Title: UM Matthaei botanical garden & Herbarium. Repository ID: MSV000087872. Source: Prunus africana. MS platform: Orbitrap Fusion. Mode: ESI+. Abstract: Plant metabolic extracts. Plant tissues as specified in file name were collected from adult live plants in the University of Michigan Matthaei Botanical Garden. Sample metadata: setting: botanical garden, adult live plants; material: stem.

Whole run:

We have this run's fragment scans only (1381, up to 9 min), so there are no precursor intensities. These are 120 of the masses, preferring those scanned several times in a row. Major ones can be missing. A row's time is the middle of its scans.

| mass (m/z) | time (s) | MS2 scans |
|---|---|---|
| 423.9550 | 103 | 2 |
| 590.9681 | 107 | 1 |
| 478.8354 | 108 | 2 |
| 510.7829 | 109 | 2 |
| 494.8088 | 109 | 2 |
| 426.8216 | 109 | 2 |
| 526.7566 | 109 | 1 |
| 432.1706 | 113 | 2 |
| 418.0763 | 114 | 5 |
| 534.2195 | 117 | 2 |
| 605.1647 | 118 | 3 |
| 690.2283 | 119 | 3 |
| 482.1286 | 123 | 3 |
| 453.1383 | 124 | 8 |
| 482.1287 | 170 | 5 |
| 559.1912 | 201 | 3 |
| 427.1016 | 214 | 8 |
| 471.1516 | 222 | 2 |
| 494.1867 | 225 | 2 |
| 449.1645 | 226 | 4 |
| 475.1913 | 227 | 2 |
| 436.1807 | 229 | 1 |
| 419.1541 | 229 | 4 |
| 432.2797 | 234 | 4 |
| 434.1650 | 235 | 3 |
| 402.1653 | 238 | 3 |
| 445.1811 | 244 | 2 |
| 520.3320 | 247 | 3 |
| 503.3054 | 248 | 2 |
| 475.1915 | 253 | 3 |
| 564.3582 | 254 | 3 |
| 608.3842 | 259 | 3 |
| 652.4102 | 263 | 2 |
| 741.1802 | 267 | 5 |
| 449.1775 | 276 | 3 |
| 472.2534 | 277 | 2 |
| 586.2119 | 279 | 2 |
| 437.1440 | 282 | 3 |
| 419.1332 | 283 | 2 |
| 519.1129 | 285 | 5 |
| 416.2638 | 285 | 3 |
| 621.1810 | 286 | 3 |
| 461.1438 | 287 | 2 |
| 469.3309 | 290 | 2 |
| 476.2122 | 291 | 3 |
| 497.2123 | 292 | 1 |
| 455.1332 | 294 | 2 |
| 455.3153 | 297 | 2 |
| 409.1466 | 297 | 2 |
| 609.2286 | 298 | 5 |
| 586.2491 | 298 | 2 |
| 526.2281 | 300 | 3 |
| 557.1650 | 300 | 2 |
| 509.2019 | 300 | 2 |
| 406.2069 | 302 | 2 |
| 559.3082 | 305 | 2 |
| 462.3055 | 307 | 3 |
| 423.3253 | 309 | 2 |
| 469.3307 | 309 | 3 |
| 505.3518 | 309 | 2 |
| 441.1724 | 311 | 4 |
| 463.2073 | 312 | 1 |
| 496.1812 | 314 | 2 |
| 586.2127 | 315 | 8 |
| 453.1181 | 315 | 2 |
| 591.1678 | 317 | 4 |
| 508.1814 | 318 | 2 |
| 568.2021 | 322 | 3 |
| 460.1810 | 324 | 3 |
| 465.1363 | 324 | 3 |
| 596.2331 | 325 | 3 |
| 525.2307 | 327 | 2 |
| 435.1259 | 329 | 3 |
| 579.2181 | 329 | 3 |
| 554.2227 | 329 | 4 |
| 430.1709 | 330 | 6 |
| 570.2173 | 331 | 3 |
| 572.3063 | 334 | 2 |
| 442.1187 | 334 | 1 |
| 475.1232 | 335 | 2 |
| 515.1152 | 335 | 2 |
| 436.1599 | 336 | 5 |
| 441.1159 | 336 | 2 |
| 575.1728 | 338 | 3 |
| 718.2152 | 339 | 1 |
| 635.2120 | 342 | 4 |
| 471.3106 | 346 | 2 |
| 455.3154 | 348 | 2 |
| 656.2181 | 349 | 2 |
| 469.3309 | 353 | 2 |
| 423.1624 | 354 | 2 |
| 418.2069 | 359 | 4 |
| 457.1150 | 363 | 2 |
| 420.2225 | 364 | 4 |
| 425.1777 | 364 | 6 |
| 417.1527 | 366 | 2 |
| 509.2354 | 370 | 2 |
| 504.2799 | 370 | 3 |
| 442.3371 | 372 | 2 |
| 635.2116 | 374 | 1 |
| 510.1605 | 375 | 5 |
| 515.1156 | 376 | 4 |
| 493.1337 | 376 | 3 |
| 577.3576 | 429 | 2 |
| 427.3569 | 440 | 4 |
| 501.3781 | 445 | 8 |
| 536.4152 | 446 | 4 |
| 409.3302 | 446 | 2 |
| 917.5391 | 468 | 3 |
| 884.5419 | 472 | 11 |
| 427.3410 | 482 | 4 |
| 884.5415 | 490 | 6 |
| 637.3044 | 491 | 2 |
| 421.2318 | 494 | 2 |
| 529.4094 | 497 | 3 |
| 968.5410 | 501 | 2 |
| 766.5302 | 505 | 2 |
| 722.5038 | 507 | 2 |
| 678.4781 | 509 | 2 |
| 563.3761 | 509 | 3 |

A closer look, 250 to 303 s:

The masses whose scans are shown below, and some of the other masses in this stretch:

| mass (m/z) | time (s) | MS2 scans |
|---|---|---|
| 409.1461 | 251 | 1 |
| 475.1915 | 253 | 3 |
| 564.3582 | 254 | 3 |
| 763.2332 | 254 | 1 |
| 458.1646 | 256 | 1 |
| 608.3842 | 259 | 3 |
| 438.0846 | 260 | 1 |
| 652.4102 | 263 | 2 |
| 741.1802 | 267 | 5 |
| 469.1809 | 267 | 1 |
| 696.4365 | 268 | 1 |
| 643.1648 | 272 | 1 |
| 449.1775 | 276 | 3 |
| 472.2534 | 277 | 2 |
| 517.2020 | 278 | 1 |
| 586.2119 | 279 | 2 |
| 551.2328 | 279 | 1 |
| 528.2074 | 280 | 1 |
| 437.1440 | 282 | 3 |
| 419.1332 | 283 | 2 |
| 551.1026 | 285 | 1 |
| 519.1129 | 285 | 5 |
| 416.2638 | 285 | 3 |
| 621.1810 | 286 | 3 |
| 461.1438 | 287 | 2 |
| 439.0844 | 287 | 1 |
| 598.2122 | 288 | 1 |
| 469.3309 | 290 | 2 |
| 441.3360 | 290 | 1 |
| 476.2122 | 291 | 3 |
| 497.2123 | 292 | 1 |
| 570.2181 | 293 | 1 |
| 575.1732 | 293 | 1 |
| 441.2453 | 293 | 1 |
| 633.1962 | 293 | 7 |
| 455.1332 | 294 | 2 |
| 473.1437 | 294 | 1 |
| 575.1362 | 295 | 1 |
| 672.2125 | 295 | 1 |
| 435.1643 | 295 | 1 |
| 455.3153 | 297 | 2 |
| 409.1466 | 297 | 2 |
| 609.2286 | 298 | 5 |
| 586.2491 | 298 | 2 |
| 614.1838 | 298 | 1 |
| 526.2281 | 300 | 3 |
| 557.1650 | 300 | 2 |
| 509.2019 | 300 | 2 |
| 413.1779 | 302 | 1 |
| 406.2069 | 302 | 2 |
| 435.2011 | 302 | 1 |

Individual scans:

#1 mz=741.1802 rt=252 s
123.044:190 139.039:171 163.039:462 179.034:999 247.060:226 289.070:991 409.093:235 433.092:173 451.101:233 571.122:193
Peaks explained: 409.093 C22H17O8+, 289.070 C15H13O6+, 179.034 C9H7O4+, 163.039 C9H7O3+. Likely cinchonain IIa, O=C1CC(c2ccc(O)c(O)c2)c2c(cc(O)c3c2OC(c2ccc(O)c(O)c2)C(O)C3c2c(O)cc(O)c3c2OC(c2ccc(O)c(O)c2)C(O)C3)O1 (C39H32O15, [M+H]+). Likely class: Flavonoids.
Candidates for C39H32O15 [M+H]+, with the chance of each: cinchonain IIa, O=C1CC(c2ccc(O)c(O)c2)c2c(cc(O)c3c2OC(c2ccc(O)c(O)c2)C(O)C3c2c(O)cc(O)c3c2OC(c2ccc(O)c(O)c2)C(O)C3)O1, p=75%; something else, p=25%

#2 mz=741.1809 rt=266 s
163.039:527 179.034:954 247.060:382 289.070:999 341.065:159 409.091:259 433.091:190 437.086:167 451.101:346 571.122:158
Assigned ions: 289.070 C15H13O6+, 247.060 C13H11O5+, 179.034 C9H7O4+, 163.039 C9H7O3+. Likely cinchonain IIa, O=C1CC(c2ccc(O)c(O)c2)c2c(cc(O)c3c2OC(c2ccc(O)c(O)c2)C(O)C3c2c(O)cc(O)c3c2OC(c2ccc(O)c(O)c2)C(O)C3)O1 (C39H32O15, [M+H]+). Likely class: Flavonoids.
Candidates for C39H32O15 [M+H]+, with the chance of each: cinchonain IIa, O=C1CC(c2ccc(O)c(O)c2)c2c(cc(O)c3c2OC(c2ccc(O)c(O)c2)C(O)C3c2c(O)cc(O)c3c2OC(c2ccc(O)c(O)c2)C(O)C3)O1, p=75%; something else, p=25%

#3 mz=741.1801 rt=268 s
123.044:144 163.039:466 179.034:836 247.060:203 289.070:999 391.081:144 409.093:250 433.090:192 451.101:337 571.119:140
Fragment formulas: 289.070 C15H13O6+, 179.034 C9H7O4+, 163.039 C9H7O3+. Likely cinchonain IIa, O=C1CC(c2ccc(O)c(O)c2)c2c(cc(O)c3c2OC(c2ccc(O)c(O)c2)C(O)C3c2c(O)cc(O)c3c2OC(c2ccc(O)c(O)c2)C(O)C3)O1 (C39H32O15, [M+H]+). Likely class: Flavonoids.
Candidates for C39H32O15 [M+H]+, with the chance of each: cinchonain IIa, O=C1CC(c2ccc(O)c(O)c2)c2c(cc(O)c3c2OC(c2ccc(O)c(O)c2)C(O)C3c2c(O)cc(O)c3c2OC(c2ccc(O)c(O)c2)C(O)C3)O1, p=75%; something else, p=25%

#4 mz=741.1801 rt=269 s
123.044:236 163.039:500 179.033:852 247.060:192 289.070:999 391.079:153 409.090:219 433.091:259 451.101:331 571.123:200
Assigned product ions: 289.070 C15H13O6+, 179.033 C9H7O4+, 163.039 C9H7O3+. Likely cinchonain IIa, O=C1CC(c2ccc(O)c(O)c2)c2c(cc(O)c3c2OC(c2ccc(O)c(O)c2)C(O)C3c2c(O)cc(O)c3c2OC(c2ccc(O)c(O)c2)C(O)C3)O1 (C39H32O15, [M+H]+). Likely class: Flavonoids.
Candidates for C39H32O15 [M+H]+, with the chance of each: cinchonain IIa, O=C1CC(c2ccc(O)c(O)c2)c2c(cc(O)c3c2OC(c2ccc(O)c(O)c2)C(O)C3c2c(O)cc(O)c3c2OC(c2ccc(O)c(O)c2)C(O)C3)O1, p=75%; something else, p=25%

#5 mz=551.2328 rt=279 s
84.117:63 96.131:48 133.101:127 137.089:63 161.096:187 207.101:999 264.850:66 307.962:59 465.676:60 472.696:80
Tentative composition C24H39O14+. This ion alone may not settle the call.

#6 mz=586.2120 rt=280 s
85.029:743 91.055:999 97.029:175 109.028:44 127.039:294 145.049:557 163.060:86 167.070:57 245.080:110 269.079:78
Assigned ions: 145.049 C6H9O4+, 127.039 C6H7O3+, 91.055 C7H7+, 85.029 C4H5O2+. Likely formula C26H32O14 ([M+NH4]+, ion C26H36NO14+).

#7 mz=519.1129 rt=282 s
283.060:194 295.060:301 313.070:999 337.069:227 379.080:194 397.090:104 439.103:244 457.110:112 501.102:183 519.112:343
Fragments: 439.103 C23H19O9+, 313.070 C17H13O6+, 295.060 C17H11O5+. Likely formula C24H22O13 ([M+H]+, ion C24H23O13+).

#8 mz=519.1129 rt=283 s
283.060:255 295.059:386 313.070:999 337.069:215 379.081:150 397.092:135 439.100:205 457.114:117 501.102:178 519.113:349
Assigned ions: 501.102 C24H21O12+, 397.092 C21H17O8+, 379.081 C21H15O7+, 313.070 C17H13O6+, 295.059 C17H11O5+, 283.060 C16H11O5+. Likely formula C24H22O13 ([M+H]+, ion C24H23O13+).

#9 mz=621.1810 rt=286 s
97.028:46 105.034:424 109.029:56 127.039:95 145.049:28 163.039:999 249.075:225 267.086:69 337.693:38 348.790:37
Fragment formulas: 267.086 C13H15O6+, 163.039 C9H7O3+, 127.039 C6H7O3+, 105.034 C7H5O+. Likely formula C29H32O15 ([M+H]+, ion C29H33O15+).

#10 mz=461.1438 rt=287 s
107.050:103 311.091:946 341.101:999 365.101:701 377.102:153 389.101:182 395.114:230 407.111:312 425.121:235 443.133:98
Assigned ions: 395.114 C22H19O7+, 389.101 C23H17O6+, 377.102 C22H17O6+, 365.101 C21H17O6+, 341.101 C19H17O6+, 311.091 C18H15O5+. Likely formula C23H24O10 ([M+H]+, ion C23H25O10+).

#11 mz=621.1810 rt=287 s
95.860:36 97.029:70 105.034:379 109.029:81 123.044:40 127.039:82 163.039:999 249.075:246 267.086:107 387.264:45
Fragment formulas: 163.039 C9H7O3+, 105.034 C7H5O+. Likely formula C29H32O15 ([M+H]+, ion C29H33O15+).

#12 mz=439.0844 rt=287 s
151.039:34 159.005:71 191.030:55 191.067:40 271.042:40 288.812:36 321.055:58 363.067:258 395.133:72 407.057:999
Likely formula C17H20O12 ([M+Na]+, ion C17H20NaO12+). This scan alone may not settle the call.

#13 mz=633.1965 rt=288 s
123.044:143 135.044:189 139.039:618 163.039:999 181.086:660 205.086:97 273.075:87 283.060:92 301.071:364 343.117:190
Assigned product ions: 301.071 C16H13O6+, 181.086 C10H13O3+, 163.039 C9H7O3+, 139.039 C7H7O3+. Likely formula C34H32O12 ([M+H]+, ion C34H33O12+).

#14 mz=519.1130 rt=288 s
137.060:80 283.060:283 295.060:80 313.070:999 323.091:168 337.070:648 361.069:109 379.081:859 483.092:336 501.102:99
Likely formula C24H22O13 ([M+H]+, ion C24H23O13+).

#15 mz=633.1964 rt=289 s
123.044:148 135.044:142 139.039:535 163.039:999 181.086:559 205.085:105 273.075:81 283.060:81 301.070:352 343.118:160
Likely formula C34H32O12 ([M+H]+, ion C34H33O12+).

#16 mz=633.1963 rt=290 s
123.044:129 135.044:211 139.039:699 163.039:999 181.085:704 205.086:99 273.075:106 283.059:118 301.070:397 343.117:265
Likely formula C34H32O12 ([M+H]+, ion C34H33O12+).

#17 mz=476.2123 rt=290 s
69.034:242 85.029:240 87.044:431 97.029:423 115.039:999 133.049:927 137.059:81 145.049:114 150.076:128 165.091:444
Fragment formulas: 165.091 C10H13O2+, 133.049 C5H9O4+, 115.039 C5H7O3+, 97.029 C5H5O2+, 87.044 C4H7O2+, 69.034 C4H5O+. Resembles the [M+NH4]+ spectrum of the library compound (CC(C)=CCc1cc(OC2OC(COC3OCC(O)(CO)C3O)C(O)C(O)C2O)ccc1O, m/z 490.2283); the precursor differs by -CH2. That gives C21H30O11 ([M+NH4]+). Likely change: one CH2 fewer (demethylated form or lower homolog). The formula is firmer than the structure.

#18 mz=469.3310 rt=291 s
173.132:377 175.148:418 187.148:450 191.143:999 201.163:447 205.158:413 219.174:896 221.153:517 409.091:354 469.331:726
Assigned product ions: 219.174 C15H23O+, 191.143 C13H19O+. Ion formula C30H45O4+; adduct and structure open. Likely class: Prenol lipids.

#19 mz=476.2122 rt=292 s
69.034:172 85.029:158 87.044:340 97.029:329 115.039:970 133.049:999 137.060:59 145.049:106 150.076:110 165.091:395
Fragments: 165.091 C10H13O2+, 133.049 C5H9O4+, 115.039 C5H7O3+. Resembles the [M+NH4]+ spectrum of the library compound (CC(C)=CCc1cc(OC2OC(COC3OCC(O)(CO)C3O)C(O)C(O)C2O)ccc1O, m/z 490.2283); the precursor differs by -CH2. Formula C21H30O11, [M+NH4]+. Treat the relationship as a lead only.

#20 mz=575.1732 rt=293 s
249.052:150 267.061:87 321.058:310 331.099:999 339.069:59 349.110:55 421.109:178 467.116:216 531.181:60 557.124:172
Fragment formulas: 467.116 C19H24NaO12+, 421.109 C18H22NaO10+, 349.110 C12H22NaO10+, 339.069 C13H16NaO9+, 321.058 C13H14NaO8+, 249.052 C14H10NaO3+. Ion formula C26H32NaO13+; adduct and structure open.

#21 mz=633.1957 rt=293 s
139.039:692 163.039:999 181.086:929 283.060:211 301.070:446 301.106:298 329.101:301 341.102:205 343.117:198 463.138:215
Fragment formulas: 301.070 C16H13O6+, 181.086 C10H13O3+, 163.039 C9H7O3+, 139.039 C7H7O3+. Likely formula C34H32O12 ([M+H]+, ion C34H33O12+).

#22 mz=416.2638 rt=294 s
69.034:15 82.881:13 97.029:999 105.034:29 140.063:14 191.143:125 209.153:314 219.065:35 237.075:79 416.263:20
Assigned ions: 209.153 C13H21O2+, 191.143 C13H19O+, 97.029 C5H5O2+. Tentative composition C21H38NO7+.

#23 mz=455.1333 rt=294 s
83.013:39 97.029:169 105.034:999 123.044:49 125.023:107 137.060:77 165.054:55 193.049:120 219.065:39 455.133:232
Peaks explained: 193.049 C10H9O4+, 165.054 C9H9O3+, 137.060 C8H9O2+, 125.023 C6H5O3+, 105.034 C7H5O+, 97.029 C5H5O2+. Tentative composition C24H23O9+.

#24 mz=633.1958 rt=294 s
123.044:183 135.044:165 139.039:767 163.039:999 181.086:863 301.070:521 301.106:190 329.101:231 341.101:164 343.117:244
Assigned ions: 181.086 C10H13O3+, 163.039 C9H7O3+, 139.039 C7H7O3+. Likely formula C34H32O12 ([M+H]+, ion C34H33O12+).

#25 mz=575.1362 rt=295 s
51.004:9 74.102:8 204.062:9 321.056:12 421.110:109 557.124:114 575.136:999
Tentative composition C25H28NaO14+.

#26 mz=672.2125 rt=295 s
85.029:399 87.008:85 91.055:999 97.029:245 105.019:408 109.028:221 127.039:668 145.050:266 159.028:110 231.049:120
Peaks explained: 127.039 C6H7O3+, 91.055 C7H7+. Likely formula C29H34O17 ([M+NH4]+, ion C29H38NO17+). Likely class: Organooxygen compounds.

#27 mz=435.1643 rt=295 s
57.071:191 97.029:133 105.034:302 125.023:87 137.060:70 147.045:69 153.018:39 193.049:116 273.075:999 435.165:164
Tentative composition C22H27O9+. This scan alone may not settle the call.

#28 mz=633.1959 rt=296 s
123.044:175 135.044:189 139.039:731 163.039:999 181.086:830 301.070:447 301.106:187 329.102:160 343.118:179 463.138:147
Assigned product ions: 301.070 C16H13O6+, 181.086 C10H13O3+, 163.039 C9H7O3+, 139.039 C7H7O3+. Likely formula C34H32O12 ([M+H]+, ion C34H33O12+).

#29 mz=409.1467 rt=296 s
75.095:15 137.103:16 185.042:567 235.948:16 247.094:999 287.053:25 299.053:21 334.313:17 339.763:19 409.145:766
Peaks explained: 247.094 C12H16NaO4+, 185.042 C6H10NaO5+. Ion formula C18H26NaO9+; adduct and structure open.

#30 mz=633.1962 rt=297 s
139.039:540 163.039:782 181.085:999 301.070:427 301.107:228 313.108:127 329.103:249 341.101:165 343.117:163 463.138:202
Fragment formulas: 301.070 C16H13O6+, 181.085 C10H13O3+, 163.039 C9H7O3+, 139.039 C7H7O3+. Likely formula C34H32O12 ([M+H]+, ion C34H33O12+).

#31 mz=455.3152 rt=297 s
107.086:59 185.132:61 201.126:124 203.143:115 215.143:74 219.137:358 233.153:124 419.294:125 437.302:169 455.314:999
Fragment formulas: 419.294 C29H39O2+, 219.137 C14H19O2+. Ion formula C29H43O4+; adduct and structure open.

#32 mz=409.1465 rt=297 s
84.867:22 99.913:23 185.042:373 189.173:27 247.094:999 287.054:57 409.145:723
Fragments: 247.094 C12H16NaO4+, 185.042 C6H10NaO5+. Ion formula C18H26NaO9+; adduct and structure open.

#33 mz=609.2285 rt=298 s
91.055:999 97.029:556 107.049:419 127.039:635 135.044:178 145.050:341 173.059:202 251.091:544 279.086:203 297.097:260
Likely formula C31H38O11 ([M+Na]+, ion C31H38NaO11+). This scan alone may not settle the call.

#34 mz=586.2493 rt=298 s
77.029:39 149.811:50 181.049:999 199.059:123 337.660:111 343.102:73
Assigned ions: 199.059 C9H11O5+, 181.049 C9H9O4+. Likely formula C27H36O13 ([M+NH4]+, ion C27H40NO13+). Likely class: Tannins.

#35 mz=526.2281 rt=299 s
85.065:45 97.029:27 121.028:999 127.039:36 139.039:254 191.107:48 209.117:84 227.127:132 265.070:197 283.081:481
Assigned ions: 283.081 C13H15O7+, 265.070 C13H13O6+, 227.127 C12H19O4+, 209.117 C12H17O3+, 139.039 C7H7O3+, 121.028 C7H5O2+. Likely formula C25H32O11 ([M+NH4]+, ion C25H36NO11+). Likely class: Fatty Acyls.
Candidates for C25H32O11 [M+NH4]+, with the chance of each: O=C(O)CC1CCC(=O)C1CC=CCCOC1OC(COC(=O)c2ccc(O)cc2)C(O)C(O)C1O (in silico), p=19%; something else, p=81%

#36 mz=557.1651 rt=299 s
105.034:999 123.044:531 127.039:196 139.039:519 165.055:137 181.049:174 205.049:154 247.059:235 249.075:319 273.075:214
Assigned ions: 123.044 C7H7O2+, 105.034 C7H5O+. Likely formula C28H28O12 ([M+H]+, ion C28H29O12+). Likely class: Flavonoids.

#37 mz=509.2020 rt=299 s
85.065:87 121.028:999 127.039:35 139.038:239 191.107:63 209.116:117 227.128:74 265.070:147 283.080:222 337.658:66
Elutes with scan 35, and together they fit one molecule, C25H32O11, as [M+NH4]+ there and [M+H]+ here. That would make the ion C25H33O11+.
Candidates for C25H32O11 [M+H]+, with the chance of each: O=C(O)CC1CCC(=O)C1CC=CCCOC1OC(COC(=O)c2ccc(O)cc2)C(O)C(O)C1O (in silico), p=17%; something else, p=83%

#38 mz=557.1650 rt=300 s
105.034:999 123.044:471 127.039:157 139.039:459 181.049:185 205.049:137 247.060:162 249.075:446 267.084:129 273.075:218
Fragments: 273.075 C15H13O5+, 249.075 C13H13O5+, 181.049 C9H9O4+, 139.039 C7H7O3+, 123.044 C7H7O2+, 105.034 C7H5O+. Likely formula C28H28O12 ([M+H]+, ion C28H29O12+). Likely class: Flavonoids.

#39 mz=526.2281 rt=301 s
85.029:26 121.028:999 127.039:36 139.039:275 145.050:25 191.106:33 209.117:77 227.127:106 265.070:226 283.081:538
Fragment formulas: 283.081 C13H15O7+, 265.070 C13H13O6+, 227.127 C12H19O4+, 209.117 C12H17O3+, 139.039 C7H7O3+, 121.028 C7H5O2+. Likely formula C25H32O11 ([M+NH4]+, ion C25H36NO11+). Likely class: Fatty Acyls.
Candidates for C25H32O11 [M+NH4]+, with the chance of each: O=C(O)CC1CCC(=O)C1CC=CCCOC1OC(COC(=O)c2ccc(O)cc2)C(O)C(O)C1O (in silico), p=19%; something else, p=81%

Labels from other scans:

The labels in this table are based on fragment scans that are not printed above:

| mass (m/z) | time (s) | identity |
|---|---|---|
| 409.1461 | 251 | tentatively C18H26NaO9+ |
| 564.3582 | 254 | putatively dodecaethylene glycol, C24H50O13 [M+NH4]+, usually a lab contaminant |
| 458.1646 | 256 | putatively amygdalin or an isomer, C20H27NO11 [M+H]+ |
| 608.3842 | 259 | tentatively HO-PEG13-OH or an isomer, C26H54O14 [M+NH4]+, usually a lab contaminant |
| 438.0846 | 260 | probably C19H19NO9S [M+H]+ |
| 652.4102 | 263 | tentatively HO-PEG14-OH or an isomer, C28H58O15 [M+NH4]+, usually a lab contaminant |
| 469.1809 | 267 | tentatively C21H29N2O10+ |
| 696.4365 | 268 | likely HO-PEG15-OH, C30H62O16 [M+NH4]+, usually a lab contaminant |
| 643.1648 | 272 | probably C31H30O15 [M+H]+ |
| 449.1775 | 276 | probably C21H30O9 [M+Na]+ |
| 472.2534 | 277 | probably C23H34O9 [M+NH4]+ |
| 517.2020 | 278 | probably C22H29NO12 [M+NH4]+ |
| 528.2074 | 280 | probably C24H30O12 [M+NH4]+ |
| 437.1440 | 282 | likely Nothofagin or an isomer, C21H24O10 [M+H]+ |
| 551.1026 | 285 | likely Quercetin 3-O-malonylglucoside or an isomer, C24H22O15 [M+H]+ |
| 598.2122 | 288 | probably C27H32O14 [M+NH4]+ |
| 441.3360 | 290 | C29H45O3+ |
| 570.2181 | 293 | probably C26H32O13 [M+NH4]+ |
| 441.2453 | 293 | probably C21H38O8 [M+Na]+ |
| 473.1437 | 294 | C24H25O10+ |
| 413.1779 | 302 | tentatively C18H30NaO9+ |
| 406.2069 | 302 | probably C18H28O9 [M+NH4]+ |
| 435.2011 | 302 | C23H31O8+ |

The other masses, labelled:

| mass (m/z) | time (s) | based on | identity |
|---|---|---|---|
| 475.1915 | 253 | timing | probably [M+NH4]+ of the molecule that gives 458.1646 (putatively amygdalin or an isomer) |
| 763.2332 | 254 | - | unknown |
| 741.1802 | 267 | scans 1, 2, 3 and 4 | likely cinchonain IIa, C39H32O15 [M+H]+ |
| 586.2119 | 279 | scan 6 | probably C26H32O14 [M+NH4]+ |
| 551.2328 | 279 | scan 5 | tentatively C24H39O14+ |
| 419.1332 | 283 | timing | probably [M+H-H2O]+ of the molecule that gives 437.1440 (likely Nothofagin or an isomer) |
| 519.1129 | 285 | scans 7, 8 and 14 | probably C24H22O13 [M+H]+ |
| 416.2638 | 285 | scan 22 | tentatively C21H38NO7+ |
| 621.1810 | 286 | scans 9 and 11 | probably C29H32O15 [M+H]+ |
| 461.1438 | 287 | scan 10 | probably C23H24O10 [M+H]+ |
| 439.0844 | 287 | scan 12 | probably C17H20O12 [M+Na]+ |
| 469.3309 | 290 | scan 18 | C30H45O4+ |
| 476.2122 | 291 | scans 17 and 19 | probably C21H30O11 [M+NH4]+ |
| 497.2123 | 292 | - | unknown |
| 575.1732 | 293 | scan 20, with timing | probably [M+Na]+ of the molecule that gives 570.2181 (C26H32O13) |
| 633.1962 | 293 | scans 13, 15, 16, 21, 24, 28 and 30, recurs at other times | probably C34H32O12 [M+H]+ (perhaps background, or a peak's tail) |
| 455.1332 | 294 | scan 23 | tentatively C24H23O9+ |
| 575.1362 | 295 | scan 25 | tentatively C25H28NaO14+ |
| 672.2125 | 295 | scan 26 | probably C29H34O17 [M+NH4]+ |
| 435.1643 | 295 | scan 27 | tentatively C22H27O9+ |
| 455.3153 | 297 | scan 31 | C29H43O4+ |
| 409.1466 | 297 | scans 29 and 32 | C18H26NaO9+ |
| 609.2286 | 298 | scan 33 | probably C31H38O11 [M+Na]+ |
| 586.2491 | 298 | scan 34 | probably C27H36O13 [M+NH4]+ |
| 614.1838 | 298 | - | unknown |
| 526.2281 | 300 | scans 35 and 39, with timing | probably [M+NH4]+ of the molecule that gives 509.2019 (C25H32O11) |
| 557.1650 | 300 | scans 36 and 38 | probably C28H28O12 [M+H]+ |
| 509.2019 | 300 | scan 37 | probably C25H32O11 [M+H]+ |

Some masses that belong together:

- At 256 s, 2 masses probably come from one molecule, putatively amygdalin or an isomer (C20H27NO11): 458.1646 [M+H]+ and 475.1915 [M+NH4]+.
- At 282 s, 2 masses probably come from one molecule, likely Nothofagin or an isomer (C21H24O10): 437.1440 [M+H]+ and 419.1332 [M+H-H2O]+.
- At 293 s, 2 masses probably come from one molecule, C26H32O13: 570.2181 [M+NH4]+ and 575.1732 [M+Na]+.
- At 300 s, 2 masses probably come from one molecule, C25H32O11: 509.2019 [M+H]+ and 526.2281 [M+NH4]+.